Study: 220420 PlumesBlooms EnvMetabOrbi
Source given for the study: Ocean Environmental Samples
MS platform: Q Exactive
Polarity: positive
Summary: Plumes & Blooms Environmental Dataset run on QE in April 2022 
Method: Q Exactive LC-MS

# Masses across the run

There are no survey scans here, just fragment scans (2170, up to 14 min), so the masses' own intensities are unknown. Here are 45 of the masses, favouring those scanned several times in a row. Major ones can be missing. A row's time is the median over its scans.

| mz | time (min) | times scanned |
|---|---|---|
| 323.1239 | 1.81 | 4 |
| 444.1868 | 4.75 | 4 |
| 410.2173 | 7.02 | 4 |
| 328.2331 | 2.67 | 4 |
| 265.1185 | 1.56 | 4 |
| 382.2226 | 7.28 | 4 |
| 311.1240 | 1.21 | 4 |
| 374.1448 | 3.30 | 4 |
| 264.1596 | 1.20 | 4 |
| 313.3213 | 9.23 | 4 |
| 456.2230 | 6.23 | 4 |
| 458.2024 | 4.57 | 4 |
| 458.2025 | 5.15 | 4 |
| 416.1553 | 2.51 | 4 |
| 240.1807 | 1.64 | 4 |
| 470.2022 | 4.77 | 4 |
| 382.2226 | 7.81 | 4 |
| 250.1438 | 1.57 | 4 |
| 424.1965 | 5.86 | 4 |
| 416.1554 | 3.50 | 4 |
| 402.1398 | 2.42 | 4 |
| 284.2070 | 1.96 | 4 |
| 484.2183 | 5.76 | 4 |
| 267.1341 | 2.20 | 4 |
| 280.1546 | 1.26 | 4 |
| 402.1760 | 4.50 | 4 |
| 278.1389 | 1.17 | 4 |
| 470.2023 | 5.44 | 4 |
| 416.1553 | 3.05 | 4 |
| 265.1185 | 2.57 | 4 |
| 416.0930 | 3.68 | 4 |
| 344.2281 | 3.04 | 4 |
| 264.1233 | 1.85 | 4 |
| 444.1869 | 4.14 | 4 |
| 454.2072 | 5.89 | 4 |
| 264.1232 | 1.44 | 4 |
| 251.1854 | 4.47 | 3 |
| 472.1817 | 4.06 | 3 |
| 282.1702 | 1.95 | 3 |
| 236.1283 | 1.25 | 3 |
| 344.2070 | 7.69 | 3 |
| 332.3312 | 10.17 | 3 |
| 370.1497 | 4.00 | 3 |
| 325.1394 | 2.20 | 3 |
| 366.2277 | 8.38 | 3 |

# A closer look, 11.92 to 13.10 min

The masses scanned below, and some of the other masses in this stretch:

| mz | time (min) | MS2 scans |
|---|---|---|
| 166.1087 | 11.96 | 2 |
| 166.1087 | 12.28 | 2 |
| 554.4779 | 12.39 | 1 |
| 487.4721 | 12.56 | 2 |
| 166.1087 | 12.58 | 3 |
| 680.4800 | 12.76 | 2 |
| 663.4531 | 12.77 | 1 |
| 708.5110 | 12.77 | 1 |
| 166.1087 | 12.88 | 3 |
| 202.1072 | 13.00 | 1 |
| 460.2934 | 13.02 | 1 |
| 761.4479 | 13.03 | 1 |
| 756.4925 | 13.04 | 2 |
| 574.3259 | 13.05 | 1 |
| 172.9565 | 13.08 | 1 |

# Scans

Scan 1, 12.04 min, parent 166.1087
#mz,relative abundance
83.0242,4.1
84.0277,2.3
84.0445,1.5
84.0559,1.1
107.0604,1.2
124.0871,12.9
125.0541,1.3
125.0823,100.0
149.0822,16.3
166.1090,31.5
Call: Composition C7H12N5+; not identified further. Estimated probability 1.00.
Peak formulas, by exact mass: 166.1090 precursor; 149.0822 C7H9N4+ (NH3 lost); 125.0823 C5H9N4+ (C2H3N lost); 124.0871 C6H10N3+ (CH2N2 lost)

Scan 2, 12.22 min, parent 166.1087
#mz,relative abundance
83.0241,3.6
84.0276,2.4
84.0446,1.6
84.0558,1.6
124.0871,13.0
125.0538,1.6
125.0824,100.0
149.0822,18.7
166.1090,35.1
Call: Composition C7H12N5+; not identified further. Estimated probability 1.00.
Peak formulas, by exact mass: 166.1090 precursor; 149.0822 C7H9N4+ (NH3 lost); 125.0824 C5H9N4+ (C2H3N lost); 124.0871 C6H10N3+ (CH2N2 lost)

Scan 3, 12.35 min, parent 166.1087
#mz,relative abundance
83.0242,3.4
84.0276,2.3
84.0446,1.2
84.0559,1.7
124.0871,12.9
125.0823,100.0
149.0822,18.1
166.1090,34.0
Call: Composition C7H12N5+; not identified further. Estimated probability 1.00.
Peak formulas, by exact mass: 166.1090 precursor; 149.0822 C7H9N4+ (NH3 lost); 125.0823 C5H9N4+ (C2H3N lost); 124.0871 C6H10N3+ (CH2N2 lost)

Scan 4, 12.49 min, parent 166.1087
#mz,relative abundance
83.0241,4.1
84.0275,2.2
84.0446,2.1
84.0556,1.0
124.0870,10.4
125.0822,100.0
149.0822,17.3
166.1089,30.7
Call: Composition C7H12N5+; not identified further. Estimated probability 1.00.
Peak formulas, by exact mass: 166.1089 precursor; 149.0822 C7H9N4+ (NH3 lost); 125.0822 C5H9N4+ (C2H3N lost); 124.0870 C6H10N3+ (CH2N2 lost)

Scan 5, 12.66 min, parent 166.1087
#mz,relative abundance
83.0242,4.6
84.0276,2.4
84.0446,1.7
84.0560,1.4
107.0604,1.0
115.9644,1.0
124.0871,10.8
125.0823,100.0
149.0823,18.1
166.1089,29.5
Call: Composition C7H12N5+; not identified further. Estimated probability 1.00.
Peak formulas, by exact mass: 166.1089 precursor; 149.0823 C7H9N4+ (NH3 lost); 125.0823 C5H9N4+ (C2H3N lost); 124.0871 C6H10N3+ (CH2N2 lost)

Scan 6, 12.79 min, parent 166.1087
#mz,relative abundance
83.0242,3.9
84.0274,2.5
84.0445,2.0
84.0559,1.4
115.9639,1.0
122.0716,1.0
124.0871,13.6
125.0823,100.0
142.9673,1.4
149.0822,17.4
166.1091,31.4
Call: Composition C7H12N5+; not identified further. Estimated probability 1.00.
Peak formulas, by exact mass: 166.1091 precursor; 149.0822 C7H9N4+ (NH3 lost); 125.0823 C5H9N4+ (C2H3N lost); 124.0871 C6H10N3+ (CH2N2 lost)

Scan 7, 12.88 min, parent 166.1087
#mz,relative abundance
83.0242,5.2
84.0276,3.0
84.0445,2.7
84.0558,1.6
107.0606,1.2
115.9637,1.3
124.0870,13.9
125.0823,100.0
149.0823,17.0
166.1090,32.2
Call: Composition C7H12N5+; not identified further. Estimated probability 1.00.
Peak formulas, by exact mass: 166.1090 precursor; 149.0823 C7H9N4+ (NH3 lost); 125.0823 C5H9N4+ (C2H3N lost); 124.0870 C6H10N3+ (CH2N2 lost)

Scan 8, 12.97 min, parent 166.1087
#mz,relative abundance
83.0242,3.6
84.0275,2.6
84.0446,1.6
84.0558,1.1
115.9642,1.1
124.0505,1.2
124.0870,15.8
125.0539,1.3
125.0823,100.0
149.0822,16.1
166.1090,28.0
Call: Composition C7H12N5+; not identified further. Estimated probability 1.00.
Peak formulas, by exact mass: 166.1090 precursor; 149.0822 C7H9N4+ (NH3 lost); 125.0823 C5H9N4+ (C2H3N lost); 124.0870 C6H10N3+ (CH2N2 lost)

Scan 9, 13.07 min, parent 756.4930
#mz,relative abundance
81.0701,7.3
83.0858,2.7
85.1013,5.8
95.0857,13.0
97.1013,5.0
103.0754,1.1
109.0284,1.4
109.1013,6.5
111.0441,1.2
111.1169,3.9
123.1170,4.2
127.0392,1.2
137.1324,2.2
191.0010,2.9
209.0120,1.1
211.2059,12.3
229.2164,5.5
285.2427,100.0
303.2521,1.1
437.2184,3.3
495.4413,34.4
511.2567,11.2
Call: [M+NH4]+ of SQDG 14:0_14:0, C37H70O12S (rule-based lipid annotation).
Peak formulas, by exact mass: 511.2567 C23H43O10S+; 495.4413 C31H59O4+; 285.2427 C17H33O3+; 229.2164 C14H29O2+; 211.2059 C14H27O+; 123.1170 C9H15+; 109.1013 C8H13+; 97.1013 C7H13+; 95.0857 C7H11+; 85.1013 C6H13+; 81.0701 C6H9+

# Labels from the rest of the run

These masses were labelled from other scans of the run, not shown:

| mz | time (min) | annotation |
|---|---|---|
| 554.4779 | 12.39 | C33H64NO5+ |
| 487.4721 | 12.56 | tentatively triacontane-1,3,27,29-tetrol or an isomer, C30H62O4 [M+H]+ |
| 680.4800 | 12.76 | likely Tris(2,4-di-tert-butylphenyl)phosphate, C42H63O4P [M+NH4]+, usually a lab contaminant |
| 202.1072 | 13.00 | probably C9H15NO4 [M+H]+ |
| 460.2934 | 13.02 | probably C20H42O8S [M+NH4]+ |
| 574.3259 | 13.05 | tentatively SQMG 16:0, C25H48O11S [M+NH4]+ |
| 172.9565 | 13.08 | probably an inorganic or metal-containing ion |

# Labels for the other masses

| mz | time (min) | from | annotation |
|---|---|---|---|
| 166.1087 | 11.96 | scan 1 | C7H12N5+ |
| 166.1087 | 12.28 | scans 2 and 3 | C7H12N5+ |
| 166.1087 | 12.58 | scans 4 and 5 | C7H12N5+ |
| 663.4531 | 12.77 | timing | probably [M+H]+ of the molecule that gives 680.4800 (likely Tris(2,4-di-tert-butylphenyl)phosphate), usually a lab contaminant |
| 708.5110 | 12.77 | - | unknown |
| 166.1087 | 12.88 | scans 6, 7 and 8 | C7H12N5+ |
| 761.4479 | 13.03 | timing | probably [M+Na]+ of the molecule that gives 756.4925 (SQDG 14:0_14:0) |
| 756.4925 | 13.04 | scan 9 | SQDG 14:0_14:0, C37H70O12S [M+NH4]+ |

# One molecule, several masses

- At 12.76 min, 2 masses probably come from one molecule, likely Tris(2,4-di-tert-butylphenyl)phosphate (C42H63O4P), usually a lab contaminant: 680.4800 [M+NH4]+ and 663.4531 [M+H]+.
- At 13.04 min, 2 masses probably come from one molecule, SQDG 14:0_14:0 (C37H70O12S): 756.4925 [M+NH4]+ and 761.4479 [M+Na]+.